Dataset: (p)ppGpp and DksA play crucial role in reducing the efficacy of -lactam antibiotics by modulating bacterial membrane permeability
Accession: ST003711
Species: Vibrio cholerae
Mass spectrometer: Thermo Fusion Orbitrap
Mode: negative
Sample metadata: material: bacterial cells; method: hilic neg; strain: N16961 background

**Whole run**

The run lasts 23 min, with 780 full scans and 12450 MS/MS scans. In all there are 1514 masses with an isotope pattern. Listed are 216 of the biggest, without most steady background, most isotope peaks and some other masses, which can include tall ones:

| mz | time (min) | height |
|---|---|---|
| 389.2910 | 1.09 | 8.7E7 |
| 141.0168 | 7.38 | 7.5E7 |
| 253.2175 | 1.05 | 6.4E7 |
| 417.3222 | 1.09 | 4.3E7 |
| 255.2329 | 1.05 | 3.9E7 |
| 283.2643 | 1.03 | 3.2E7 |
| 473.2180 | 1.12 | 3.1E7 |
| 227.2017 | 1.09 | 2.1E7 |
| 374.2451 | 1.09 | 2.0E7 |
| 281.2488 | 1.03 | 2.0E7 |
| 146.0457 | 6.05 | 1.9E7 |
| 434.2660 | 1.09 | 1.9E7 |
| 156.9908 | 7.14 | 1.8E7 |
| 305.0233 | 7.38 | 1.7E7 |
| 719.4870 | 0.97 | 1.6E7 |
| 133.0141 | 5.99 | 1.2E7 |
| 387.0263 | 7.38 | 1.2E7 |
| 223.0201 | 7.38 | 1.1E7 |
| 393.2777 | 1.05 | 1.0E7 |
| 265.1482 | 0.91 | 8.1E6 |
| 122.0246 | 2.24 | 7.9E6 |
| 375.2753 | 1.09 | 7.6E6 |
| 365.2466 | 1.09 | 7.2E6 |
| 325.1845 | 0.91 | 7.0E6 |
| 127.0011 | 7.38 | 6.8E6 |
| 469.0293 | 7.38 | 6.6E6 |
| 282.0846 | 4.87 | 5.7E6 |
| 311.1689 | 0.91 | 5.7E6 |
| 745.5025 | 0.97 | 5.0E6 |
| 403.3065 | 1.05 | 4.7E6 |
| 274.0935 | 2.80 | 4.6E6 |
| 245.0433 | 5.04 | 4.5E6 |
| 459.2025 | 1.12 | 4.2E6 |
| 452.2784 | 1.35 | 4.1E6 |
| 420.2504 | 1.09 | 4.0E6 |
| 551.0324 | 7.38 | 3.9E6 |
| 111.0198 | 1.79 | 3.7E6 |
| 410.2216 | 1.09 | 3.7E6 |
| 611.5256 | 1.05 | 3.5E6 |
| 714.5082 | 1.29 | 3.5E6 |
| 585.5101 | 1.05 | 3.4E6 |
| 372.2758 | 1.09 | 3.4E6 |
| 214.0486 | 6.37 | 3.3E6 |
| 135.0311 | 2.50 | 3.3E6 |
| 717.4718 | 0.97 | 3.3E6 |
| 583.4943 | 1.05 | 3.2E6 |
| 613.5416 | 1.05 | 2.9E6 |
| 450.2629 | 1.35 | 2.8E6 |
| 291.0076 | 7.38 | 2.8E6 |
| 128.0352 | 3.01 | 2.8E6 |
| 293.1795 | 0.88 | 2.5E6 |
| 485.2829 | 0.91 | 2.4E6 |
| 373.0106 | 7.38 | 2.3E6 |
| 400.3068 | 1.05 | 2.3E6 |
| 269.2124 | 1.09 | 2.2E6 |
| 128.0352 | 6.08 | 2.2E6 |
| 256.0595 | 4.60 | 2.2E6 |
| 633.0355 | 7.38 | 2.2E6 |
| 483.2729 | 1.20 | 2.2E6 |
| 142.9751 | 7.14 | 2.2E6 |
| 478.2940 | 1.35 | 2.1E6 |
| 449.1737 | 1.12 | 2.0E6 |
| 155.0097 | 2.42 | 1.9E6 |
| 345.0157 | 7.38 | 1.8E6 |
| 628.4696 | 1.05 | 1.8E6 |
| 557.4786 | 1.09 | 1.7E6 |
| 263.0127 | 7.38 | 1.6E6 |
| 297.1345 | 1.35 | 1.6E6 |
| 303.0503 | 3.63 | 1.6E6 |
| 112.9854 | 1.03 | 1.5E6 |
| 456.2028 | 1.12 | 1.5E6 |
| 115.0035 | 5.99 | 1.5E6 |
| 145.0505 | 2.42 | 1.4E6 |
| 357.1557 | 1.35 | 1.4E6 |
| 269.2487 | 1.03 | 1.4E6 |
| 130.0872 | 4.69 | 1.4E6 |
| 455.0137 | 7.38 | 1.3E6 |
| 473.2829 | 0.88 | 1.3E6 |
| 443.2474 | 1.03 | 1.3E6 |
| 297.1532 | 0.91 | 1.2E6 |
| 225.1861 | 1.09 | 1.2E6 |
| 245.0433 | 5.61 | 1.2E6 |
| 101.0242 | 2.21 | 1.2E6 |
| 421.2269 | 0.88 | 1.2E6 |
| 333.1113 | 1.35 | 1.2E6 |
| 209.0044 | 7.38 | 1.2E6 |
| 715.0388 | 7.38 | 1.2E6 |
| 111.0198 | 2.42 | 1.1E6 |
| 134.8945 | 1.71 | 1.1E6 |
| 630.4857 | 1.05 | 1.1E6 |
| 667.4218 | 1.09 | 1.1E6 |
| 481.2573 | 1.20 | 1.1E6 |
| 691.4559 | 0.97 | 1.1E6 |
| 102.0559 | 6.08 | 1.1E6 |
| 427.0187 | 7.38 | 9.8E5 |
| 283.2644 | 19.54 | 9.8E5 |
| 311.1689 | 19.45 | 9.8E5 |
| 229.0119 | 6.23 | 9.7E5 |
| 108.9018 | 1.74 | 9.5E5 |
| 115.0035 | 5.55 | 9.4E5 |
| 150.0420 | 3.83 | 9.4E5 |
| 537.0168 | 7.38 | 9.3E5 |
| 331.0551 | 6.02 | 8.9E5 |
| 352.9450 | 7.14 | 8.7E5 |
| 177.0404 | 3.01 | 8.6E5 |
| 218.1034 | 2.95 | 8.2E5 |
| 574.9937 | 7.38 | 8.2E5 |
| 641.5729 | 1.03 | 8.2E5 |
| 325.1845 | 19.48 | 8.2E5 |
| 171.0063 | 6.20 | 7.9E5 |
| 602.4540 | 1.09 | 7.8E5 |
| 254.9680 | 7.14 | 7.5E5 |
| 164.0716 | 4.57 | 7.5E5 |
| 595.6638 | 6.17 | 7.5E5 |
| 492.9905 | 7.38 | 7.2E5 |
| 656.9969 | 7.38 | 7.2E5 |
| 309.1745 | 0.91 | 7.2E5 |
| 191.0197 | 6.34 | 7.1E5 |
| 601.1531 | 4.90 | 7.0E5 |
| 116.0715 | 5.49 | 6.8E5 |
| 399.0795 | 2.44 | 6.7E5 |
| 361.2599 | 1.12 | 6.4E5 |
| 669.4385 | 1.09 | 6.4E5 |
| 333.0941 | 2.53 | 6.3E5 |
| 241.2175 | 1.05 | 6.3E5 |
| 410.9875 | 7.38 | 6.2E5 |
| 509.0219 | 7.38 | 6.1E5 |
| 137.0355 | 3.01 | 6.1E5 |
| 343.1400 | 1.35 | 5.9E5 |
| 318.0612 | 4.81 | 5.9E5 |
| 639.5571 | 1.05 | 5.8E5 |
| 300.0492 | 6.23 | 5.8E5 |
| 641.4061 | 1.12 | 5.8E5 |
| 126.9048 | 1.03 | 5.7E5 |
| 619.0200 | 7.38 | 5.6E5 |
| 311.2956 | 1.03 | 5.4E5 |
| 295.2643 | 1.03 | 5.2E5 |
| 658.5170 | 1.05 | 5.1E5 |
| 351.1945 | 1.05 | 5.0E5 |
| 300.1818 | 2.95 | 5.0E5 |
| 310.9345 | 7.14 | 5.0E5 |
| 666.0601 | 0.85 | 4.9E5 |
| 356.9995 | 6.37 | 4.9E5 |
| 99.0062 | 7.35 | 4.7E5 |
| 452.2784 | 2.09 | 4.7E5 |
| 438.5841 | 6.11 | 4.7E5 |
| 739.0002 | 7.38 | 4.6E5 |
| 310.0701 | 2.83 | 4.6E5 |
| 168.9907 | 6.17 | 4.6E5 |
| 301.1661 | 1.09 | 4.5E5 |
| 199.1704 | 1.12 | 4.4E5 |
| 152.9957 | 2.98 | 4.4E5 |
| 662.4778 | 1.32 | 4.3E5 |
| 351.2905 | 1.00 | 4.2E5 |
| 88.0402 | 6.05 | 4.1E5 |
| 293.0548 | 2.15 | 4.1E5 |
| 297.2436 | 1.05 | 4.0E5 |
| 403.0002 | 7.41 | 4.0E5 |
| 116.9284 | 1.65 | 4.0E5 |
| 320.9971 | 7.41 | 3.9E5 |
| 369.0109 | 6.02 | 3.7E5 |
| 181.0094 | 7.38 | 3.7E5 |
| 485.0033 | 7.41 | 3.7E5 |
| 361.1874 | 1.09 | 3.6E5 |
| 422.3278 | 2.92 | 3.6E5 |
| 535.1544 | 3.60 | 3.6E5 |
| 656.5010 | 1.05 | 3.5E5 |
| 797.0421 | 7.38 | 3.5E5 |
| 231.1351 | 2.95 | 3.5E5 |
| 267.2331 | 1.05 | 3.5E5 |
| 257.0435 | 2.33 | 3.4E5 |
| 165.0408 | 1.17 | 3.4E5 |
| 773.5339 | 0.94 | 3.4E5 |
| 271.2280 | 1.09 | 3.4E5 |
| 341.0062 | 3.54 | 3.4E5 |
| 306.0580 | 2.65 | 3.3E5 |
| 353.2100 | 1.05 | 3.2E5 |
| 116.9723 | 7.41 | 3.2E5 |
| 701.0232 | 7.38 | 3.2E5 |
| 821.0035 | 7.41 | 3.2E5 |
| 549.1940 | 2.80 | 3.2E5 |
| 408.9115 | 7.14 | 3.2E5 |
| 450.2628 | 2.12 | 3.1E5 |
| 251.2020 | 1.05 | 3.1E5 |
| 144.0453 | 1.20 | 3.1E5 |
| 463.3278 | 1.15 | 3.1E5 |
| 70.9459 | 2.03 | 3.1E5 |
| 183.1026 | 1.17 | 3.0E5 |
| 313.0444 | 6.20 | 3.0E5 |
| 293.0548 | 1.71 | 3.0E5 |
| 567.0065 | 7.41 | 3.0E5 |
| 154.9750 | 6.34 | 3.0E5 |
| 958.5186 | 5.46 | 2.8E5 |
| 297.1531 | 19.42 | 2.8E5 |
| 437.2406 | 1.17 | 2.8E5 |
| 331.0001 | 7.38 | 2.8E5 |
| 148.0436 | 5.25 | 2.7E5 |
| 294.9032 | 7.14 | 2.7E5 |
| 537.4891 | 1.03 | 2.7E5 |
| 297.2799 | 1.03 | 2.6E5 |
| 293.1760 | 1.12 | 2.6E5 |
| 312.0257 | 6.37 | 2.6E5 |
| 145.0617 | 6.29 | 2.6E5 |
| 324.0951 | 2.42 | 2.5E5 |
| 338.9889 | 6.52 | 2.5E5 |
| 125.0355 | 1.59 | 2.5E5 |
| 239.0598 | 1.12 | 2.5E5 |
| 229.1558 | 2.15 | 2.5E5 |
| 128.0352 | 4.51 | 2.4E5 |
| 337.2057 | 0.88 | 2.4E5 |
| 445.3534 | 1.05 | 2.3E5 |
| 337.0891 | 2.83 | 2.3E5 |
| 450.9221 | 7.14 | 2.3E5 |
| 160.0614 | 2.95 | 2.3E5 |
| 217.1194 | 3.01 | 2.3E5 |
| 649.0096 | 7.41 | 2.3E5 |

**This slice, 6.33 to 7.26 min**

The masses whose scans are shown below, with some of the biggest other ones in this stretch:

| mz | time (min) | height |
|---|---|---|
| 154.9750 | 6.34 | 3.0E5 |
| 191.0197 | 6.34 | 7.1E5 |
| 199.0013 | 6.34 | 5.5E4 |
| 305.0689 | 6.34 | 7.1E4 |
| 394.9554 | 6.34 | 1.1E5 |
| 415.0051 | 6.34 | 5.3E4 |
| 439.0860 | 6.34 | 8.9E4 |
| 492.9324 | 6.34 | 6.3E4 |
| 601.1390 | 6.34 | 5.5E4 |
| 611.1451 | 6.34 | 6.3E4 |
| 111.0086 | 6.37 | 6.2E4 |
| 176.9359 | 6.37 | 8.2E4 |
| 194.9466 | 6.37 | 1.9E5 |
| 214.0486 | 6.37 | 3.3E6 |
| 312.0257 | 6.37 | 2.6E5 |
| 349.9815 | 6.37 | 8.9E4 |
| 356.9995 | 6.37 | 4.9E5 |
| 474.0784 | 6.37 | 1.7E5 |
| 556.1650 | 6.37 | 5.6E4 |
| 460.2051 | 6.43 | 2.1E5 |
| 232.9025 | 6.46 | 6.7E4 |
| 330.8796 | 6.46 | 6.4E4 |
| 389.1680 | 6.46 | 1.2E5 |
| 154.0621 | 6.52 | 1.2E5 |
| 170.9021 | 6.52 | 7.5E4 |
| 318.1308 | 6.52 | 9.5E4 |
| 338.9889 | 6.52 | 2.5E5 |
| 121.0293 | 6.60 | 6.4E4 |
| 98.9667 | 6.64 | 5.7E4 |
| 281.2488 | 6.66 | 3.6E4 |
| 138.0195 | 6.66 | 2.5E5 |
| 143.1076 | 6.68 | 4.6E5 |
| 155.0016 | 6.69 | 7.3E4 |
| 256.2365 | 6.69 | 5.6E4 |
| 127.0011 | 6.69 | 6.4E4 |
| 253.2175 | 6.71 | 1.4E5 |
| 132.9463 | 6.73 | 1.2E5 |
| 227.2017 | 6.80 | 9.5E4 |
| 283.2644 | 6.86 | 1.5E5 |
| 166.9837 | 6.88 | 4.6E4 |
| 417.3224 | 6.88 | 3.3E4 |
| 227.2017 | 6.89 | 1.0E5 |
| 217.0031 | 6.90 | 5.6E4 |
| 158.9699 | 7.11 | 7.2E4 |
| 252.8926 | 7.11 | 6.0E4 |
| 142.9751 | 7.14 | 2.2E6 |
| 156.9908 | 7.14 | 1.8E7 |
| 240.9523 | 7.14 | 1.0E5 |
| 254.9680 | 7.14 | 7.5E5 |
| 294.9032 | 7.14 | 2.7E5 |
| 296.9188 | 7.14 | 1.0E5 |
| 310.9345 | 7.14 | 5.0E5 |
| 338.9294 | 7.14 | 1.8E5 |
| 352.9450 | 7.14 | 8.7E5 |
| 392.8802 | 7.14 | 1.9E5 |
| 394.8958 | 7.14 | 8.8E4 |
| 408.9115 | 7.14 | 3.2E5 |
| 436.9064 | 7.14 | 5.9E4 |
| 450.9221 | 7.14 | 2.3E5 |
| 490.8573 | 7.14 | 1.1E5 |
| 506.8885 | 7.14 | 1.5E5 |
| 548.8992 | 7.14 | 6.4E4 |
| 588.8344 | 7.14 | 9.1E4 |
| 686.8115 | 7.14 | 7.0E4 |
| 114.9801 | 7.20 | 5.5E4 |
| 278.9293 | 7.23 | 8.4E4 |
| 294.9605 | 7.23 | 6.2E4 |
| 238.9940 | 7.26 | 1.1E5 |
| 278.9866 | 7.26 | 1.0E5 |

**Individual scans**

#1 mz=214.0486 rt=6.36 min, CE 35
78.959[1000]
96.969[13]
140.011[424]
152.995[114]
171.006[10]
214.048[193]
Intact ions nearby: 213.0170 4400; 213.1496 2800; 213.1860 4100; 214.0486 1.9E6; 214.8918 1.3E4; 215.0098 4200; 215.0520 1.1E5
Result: Ion formula C5H13NO6P-; adduct and structure open. Likely class: Glycerophospholipids.
Peaks:
  214.048 C5H13NO6P- (precursor)
  152.995 C3H6O5P- (loss of C2H7NO)
  140.011 C2H7NO4P- (loss of C3H6O2)
  78.959 O3P- (loss of C5H13NO3)

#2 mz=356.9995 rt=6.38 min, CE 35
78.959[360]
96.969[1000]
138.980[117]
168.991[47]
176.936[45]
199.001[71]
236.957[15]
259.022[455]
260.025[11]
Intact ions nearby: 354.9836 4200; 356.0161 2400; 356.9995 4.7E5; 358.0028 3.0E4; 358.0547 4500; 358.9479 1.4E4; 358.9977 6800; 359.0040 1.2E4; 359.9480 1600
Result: Ion formula C6H15O13P2-; adduct and structure open.
Peaks:
  259.022 C6H12O9P- (loss of H3PO4)
  199.001 C4H8O7P- (loss of C2H7O6P)
  168.991 C3H6O6P- (loss of C3H9O7P)
  138.980 C2H4O5P-
  96.969 H2O4P-
  78.959 O3P-

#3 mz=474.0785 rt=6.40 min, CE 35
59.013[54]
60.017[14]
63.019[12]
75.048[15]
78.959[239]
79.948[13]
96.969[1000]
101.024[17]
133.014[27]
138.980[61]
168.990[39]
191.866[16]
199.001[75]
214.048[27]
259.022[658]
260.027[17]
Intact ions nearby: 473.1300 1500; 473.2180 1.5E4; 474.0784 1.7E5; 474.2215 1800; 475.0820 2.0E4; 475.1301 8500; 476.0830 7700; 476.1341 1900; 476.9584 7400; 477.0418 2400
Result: Level 4: C11H26NO15P2-.
Peaks:
  259.022 C6H12O9P-
  199.001 C4H8O7P-
  138.980 C2H4O5P-
  96.969 H2O4P-
  78.959 O3P-
  59.013 C2H3O2-

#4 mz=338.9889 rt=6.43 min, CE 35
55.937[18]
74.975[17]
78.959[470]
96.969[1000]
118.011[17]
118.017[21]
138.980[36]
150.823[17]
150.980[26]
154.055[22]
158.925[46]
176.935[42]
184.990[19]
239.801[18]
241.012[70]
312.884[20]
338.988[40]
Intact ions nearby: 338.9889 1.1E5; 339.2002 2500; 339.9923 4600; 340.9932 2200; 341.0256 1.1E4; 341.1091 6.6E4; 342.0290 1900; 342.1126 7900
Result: C6H13O12P2-; most likely C6H14O12P2 as [M-H]-. No structure assigned.
Peaks:
  338.988 C6H13O12P2- (precursor)
  241.012 C6H10O8P- (loss of H3PO4)
  96.969 H2O4P-
  78.959 O3P-

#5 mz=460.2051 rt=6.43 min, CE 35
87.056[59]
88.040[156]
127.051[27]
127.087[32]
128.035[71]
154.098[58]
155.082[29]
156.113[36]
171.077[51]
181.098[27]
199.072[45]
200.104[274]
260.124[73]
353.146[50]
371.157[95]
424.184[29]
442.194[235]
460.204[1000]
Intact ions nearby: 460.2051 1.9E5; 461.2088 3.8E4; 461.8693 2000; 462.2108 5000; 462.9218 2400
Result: C18H30N5O9-; most likely C18H31N5O9 as [M-H]-. No structure assigned.
Peaks:
  460.204 C18H30N5O9- (precursor)
  442.194 C18H28N5O8- (loss of H2O)
  424.184 C18H26N5O7- (loss of 2 H2O)
  371.157 C15H23N4O7- (loss of C3H7NO2)
  353.146 C15H21N4O6- (loss of C3H9NO3)
  260.124 C10H18N3O5-
  200.104 C8H14N3O3-
  199.072 C8H11N2O4-
  181.098 C9H13N2O2-
  171.077 C7H11N2O3-
  156.113 C7H14N3O-
  155.082 C7H11N2O2-
  154.098 C7H12N3O-
  128.035 C5H6NO3-
  127.087 C6H11N2O-
  127.051 C5H7N2O2-
  88.040 C3H6NO2-
  87.056 C3H7N2O-
Chance of each structure for C18H31N5O9 [M-H]-:
  Ala-gamma-Glu-meso-Dap-Ala, CC(N)C(=O)NC(CCC(=O)NC(CCCC(N)C(=O)O)C(=O)NC(C)C(=O)O)C(=O)O (0.34)
  not listed (0.66)

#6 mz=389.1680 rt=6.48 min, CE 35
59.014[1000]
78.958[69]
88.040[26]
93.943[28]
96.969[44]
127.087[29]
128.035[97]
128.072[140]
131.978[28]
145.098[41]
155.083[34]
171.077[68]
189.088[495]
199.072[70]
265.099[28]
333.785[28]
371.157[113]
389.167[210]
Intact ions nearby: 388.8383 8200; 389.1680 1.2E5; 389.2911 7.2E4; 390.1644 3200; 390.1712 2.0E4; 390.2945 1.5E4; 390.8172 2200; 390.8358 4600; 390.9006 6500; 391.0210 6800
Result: C15H25N4O8-; most likely C15H26N4O8 as [M-H]-. No structure assigned.
Peaks:
  389.167 C15H25N4O8- (precursor)
  371.157 C15H23N4O7- (loss of H2O)
  199.072 C8H11N2O4- (loss of C7H14N2O4)
  189.088 C7H13N2O4-
  171.077 C7H11N2O3-
  145.098 C6H13N2O2-
  128.072 C6H10NO2-
  128.035 C5H6NO3-
  59.014 C2H3O2-
Chance of each structure for C15H26N4O8 [M-H]-:
  alanyl-gamma-glutamyl-meso-diaminopimelic acid, CC(N)C(=O)NC(CCC(=O)NC(CCCC(N)C(=O)O)C(=O)O)C(=O)O (0.45)
  CC(N)C(=O)NC(CCC(=O)O)C(=O)NC(CCCC(N)C(=O)O)C(=O)O (0.17)
  not listed (0.38)

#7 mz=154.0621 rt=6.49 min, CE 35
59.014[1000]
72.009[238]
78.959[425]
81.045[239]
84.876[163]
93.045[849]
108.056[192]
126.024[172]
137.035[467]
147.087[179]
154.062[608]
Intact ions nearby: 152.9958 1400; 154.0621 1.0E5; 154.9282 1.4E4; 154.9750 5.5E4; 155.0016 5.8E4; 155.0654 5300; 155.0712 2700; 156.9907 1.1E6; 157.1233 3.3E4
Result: Ion formula C6H8N3O2-; adduct and structure open.
Peaks:
  154.062 C6H8N3O2- (precursor)
  137.035 C6H5N2O2- (loss of NH3)
  108.056 C5H6N3- (loss of CH2O2)
  93.045 C5H5N2- (loss of CH3NO2)
  81.045 C4H5N2- (loss of C2H3NO2)
  72.009 C2H2NO2- (loss of C4H6N2)
  59.014 C2H3O2- (loss of C4H5N3)

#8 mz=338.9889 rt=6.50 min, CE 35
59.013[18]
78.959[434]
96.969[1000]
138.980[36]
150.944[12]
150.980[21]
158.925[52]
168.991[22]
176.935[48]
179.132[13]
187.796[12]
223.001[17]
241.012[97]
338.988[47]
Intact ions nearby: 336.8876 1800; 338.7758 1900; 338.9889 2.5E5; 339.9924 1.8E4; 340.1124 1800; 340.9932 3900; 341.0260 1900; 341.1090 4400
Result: C6H13O12P2-; most likely C6H14O12P2 as [M-H]-. No structure assigned.
Peaks:
  338.988 C6H13O12P2- (precursor)
  241.012 C6H10O8P- (loss of H3PO4)
  96.969 H2O4P-
  78.959 O3P-

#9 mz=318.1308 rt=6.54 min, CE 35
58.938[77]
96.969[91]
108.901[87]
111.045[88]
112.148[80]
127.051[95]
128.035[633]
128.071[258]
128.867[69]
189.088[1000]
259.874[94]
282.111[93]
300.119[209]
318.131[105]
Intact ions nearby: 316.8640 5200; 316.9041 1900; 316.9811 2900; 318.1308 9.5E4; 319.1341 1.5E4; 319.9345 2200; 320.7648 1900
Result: Ion formula C12H20N3O7-; adduct and structure open.
Peaks:
  318.131 C12H20N3O7- (precursor)
  300.119 C12H18N3O6- (loss of H2O)
  189.088 C7H13N2O4- (loss of C5H7NO3)
  128.071 C6H10NO2- (loss of C6H10N2O5)
  128.035 C5H6NO3- (loss of C7H14N2O4)
  127.051 C5H7N2O2- (loss of C7H13NO5)
  111.045 C6H7O2-

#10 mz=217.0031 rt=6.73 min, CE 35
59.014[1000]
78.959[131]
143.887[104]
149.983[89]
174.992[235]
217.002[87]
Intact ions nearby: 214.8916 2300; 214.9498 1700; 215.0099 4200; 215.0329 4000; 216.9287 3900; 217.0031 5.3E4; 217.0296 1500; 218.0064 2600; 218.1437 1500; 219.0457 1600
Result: Reads as inorganic or metal-containing ion. This scan alone may not settle the call.

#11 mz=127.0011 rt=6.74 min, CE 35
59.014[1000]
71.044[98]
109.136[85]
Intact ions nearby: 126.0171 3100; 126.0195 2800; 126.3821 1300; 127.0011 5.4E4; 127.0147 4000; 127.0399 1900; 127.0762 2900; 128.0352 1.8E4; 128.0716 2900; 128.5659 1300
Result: Best ion formula, uncertain: C3H4NaO4-. Another ion of the same compound would help confirm this.
Peaks:
  59.014 C2H3O2- (loss of CHNaO2)

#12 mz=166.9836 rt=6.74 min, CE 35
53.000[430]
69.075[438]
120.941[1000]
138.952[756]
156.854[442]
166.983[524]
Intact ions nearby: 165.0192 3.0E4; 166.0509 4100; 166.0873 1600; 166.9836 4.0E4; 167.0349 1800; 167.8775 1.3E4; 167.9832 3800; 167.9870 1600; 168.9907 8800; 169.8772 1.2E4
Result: Reads as inorganic or metal-containing ion.

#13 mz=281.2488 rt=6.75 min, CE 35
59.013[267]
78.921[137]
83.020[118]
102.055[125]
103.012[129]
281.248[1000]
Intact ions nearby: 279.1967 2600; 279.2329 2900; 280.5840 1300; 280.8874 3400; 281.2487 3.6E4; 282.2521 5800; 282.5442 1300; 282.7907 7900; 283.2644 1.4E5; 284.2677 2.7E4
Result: Best ion formula, uncertain: C18H33O2-.

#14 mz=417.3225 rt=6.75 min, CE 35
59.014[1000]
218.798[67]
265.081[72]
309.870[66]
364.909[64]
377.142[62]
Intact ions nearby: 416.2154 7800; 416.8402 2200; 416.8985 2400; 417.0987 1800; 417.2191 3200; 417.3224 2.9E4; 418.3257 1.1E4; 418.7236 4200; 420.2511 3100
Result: Best ion formula, uncertain: C23H45O6-.
Peaks:
  59.014 C2H3O2-

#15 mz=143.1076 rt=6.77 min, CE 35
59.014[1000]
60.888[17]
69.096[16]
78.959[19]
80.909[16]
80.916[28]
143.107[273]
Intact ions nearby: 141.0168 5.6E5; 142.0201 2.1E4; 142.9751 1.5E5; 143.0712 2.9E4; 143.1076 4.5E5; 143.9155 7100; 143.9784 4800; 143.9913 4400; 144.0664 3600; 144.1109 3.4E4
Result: C8H15O2-; most likely C8H16O2 as [M-H]-. No structure assigned.
Peaks:
  143.107 C8H15O2- (precursor)
  59.014 C2H3O2- (loss of C6H12)
Chance of each structure for C8H16O2 [M-H]-:
  octanoate, CCCCCCCC(=O)O (0.09)
  Hexyl acetate, CCCCCCOC(C)=O (0.06)
  3,3-dimethylhexanoic acid, CCCC(C)(C)CC(=O)O (0.03)
  oct-4-ene-1,2-diol, CCCC=CCC(O)CO (0.03)
  3,5-dimethylhexanoic acid, CC(C)CC(C)CC(=O)O (0.03)
  not listed (0.76)

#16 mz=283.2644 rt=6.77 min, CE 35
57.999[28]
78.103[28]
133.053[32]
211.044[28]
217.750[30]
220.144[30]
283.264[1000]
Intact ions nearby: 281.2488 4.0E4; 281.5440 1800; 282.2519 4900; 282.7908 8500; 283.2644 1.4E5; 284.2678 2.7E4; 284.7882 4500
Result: Best ion formula, uncertain: C18H35O2-.

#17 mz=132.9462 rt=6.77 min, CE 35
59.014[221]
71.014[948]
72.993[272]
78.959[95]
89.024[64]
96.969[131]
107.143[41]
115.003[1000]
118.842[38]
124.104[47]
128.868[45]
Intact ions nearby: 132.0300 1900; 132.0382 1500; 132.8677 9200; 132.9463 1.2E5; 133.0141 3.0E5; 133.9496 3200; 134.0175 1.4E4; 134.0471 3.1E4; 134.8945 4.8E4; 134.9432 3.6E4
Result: No confident formula. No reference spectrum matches. The spectrum may be mixed.

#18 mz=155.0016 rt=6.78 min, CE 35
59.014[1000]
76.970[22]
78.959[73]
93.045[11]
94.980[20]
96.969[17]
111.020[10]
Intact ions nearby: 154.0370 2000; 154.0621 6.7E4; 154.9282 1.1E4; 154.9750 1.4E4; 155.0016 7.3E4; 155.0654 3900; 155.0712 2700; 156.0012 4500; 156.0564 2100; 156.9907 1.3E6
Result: Best ion formula, uncertain: C3H7O5S-. The call may need more than this one scan.
Peaks:
  59.014 C2H3O2- (loss of CH4O3S)
Chance of each structure for C3H8O5S [M-H]-:
  LLQ, O=S(=O)(O)CC(O)CO (0.45)
  2,2-dihydroxypropane-1-sulfonic acid, CC(O)(O)CS(=O)(=O)O (0.03)
  not listed (0.52)

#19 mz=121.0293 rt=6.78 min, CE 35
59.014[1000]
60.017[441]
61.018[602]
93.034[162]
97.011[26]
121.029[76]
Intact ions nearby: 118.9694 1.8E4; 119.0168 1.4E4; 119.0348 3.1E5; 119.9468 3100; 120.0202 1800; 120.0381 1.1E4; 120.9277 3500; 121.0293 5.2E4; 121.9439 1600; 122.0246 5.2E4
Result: C7H5O2-; most likely C7H6O2 as [M-H]-. No structure assigned.

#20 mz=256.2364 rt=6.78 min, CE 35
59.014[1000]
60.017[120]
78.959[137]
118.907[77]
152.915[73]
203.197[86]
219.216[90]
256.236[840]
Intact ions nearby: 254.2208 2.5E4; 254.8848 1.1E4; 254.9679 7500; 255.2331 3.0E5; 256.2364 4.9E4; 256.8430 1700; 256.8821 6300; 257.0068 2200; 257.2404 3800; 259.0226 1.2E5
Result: C16H31O2-; most likely C16H32O2 as [M-H]-. No structure assigned. Likely class: Fatty Acyls. The selected precursor is its M+1 isotope peak.

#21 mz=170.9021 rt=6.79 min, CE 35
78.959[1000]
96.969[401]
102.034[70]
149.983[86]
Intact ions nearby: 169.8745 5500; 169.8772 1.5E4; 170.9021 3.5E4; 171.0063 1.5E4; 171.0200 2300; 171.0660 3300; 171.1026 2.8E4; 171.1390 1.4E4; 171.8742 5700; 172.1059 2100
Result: Reads as inorganic or metal-containing ion. The spectrum may be mixed.

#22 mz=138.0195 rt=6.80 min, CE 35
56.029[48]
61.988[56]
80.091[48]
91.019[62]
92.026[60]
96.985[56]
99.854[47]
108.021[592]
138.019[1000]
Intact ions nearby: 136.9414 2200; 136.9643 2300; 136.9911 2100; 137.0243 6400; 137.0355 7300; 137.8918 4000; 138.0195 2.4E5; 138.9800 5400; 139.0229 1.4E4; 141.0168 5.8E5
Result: C6H4NO3-; most likely C6H5NO3 as [M-H]-. No structure assigned.

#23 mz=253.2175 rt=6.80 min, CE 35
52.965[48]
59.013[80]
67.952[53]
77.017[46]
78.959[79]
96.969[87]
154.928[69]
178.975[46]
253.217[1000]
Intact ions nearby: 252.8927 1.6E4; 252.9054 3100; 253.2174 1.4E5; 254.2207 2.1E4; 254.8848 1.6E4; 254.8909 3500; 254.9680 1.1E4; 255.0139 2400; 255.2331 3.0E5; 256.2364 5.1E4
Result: Best ion formula, uncertain: C16H29O2-. This scan alone may not settle the call.

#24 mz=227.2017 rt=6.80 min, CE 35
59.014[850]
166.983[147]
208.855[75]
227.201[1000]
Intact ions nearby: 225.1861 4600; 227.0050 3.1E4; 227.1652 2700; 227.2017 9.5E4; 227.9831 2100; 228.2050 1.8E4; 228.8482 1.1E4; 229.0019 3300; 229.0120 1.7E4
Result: C14H27O2-; most likely C14H28O2 as [M-H]-. No structure assigned.
Peaks:
  227.201 C14H27O2- (precursor)
  59.014 C2H3O2- (loss of C12H24)
Chance of each structure for C14H28O2 [M-H]-:
  Dodecyl acetate, CCCCCCCCCCCCOC(C)=O (0.25)
  dodecan-6-yl acetate, CCCCCCC(CCCCC)OC(C)=O (0.05)
  10-methylundecyl acetate, CC(=O)OCCCCCCCCCC(C)C (0.04)
  not listed (0.66)

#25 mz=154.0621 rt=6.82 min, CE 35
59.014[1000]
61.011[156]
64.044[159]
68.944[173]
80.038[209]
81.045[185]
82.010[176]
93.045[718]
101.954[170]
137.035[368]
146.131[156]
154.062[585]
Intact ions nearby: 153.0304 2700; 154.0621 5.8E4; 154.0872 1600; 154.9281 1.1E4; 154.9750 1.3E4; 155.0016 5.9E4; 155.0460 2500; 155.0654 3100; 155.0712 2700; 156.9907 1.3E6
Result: Ion formula C6H8N3O2-; adduct and structure open.
Peaks:
  154.062 C6H8N3O2- (precursor)
  137.035 C6H5N2O2- (loss of NH3)
  93.045 C5H5N2- (loss of CH3NO2)
  81.045 C4H5N2- (loss of C2H3NO2)
  80.038 C4H4N2-•
  59.014 C2H3O2- (loss of C4H5N3)

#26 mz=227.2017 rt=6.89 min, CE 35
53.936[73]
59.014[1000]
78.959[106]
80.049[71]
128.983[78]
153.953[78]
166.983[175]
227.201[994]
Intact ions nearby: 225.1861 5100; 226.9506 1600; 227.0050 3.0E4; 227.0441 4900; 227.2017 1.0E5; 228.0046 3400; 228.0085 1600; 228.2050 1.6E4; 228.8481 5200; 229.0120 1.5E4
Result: C14H27O2-; most likely C14H28O2 as [M-H]-. No structure assigned.
Peaks:
  227.201 C14H27O2- (precursor)
  59.014 C2H3O2- (loss of C12H24)
Chance of each structure for C14H28O2 [M-H]-:
  Myristic acid, CCCCCCCCCCCCCC(=O)O (0.46)
  not listed (0.54)

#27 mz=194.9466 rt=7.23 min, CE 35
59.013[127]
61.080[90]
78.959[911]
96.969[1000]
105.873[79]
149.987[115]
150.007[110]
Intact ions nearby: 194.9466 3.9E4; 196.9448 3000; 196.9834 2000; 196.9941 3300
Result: Probably not a sample metabolite as such: salt cluster ion, C2H5O6PK-.

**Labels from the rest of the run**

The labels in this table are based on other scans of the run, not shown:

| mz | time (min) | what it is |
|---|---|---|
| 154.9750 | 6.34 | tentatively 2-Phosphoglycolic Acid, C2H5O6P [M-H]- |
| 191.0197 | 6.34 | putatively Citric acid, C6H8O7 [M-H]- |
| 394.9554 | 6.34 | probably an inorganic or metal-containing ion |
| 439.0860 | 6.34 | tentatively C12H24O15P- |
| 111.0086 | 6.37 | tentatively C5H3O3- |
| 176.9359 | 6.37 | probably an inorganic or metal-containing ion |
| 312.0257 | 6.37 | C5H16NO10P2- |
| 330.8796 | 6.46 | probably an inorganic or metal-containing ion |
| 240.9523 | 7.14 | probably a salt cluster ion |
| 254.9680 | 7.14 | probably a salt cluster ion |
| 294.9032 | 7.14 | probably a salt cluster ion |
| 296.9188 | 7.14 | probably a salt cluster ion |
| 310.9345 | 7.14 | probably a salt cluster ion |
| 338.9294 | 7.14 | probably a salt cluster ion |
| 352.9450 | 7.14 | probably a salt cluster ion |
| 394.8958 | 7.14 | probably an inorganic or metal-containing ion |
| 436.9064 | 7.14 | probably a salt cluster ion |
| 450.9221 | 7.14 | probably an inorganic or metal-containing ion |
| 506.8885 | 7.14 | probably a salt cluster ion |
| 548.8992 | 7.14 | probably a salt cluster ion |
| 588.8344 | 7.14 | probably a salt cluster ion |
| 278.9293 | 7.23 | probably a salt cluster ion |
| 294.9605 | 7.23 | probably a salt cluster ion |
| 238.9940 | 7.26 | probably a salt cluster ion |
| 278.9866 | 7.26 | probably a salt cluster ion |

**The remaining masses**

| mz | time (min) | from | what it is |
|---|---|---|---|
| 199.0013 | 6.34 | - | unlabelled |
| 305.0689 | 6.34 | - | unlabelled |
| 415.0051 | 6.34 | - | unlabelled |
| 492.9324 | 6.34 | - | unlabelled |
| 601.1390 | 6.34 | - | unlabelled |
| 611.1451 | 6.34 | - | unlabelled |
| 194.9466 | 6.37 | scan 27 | probably a salt cluster ion |
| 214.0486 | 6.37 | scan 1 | C5H13NO6P- |
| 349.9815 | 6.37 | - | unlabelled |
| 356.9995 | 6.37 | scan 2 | C6H15O13P2- |
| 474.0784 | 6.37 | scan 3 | C11H26NO15P2- |
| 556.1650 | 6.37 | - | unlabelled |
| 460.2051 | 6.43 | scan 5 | probably C18H31N5O9 [M-H]- |
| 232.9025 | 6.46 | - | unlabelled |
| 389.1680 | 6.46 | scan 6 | probably C15H26N4O8 [M-H]- |
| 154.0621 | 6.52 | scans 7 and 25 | C6H8N3O2- |
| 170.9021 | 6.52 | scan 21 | probably an inorganic or metal-containing ion |
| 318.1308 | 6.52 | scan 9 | C12H20N3O7- |
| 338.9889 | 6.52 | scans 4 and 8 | probably C6H14O12P2 [M-H]- |
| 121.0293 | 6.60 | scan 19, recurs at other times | probably C7H6O2 [M-H]- (perhaps background, or a peak's tail) |
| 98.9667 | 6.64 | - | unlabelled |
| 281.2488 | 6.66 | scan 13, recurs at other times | tentatively C18H33O2- (perhaps background, or a peak's tail) |
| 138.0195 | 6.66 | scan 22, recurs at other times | probably C6H5NO3 [M-H]- (perhaps background, or a peak's tail) |
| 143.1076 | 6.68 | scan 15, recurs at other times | probably C8H16O2 [M-H]- (perhaps background, or a peak's tail) |
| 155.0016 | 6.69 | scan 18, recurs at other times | tentatively C3H7O5S- (perhaps background, or a peak's tail) |
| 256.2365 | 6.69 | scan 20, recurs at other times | perhaps an isotope peak of C16H31O2- (perhaps background, or a peak's tail) |
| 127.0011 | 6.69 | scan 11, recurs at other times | tentatively C3H4NaO4- (perhaps background, or a peak's tail) |
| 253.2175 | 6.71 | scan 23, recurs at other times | tentatively C16H29O2- (perhaps background, or a peak's tail) |
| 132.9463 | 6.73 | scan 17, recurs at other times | unlabelled (perhaps background, or a peak's tail) |
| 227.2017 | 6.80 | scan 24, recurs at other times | probably C14H28O2 [M-H]- (perhaps background, or a peak's tail) |
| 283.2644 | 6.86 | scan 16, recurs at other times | tentatively C18H35O2- (perhaps background, or a peak's tail) |
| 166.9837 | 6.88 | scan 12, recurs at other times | probably an inorganic or metal-containing ion (perhaps background, or a peak's tail) |
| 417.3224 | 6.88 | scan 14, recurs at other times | tentatively C23H45O6- (perhaps background, or a peak's tail) |
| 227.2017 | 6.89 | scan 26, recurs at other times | probably C14H28O2 [M-H]- (perhaps background, or a peak's tail) |
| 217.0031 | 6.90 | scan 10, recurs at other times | probably an inorganic or metal-containing ion (perhaps background, or a peak's tail) |
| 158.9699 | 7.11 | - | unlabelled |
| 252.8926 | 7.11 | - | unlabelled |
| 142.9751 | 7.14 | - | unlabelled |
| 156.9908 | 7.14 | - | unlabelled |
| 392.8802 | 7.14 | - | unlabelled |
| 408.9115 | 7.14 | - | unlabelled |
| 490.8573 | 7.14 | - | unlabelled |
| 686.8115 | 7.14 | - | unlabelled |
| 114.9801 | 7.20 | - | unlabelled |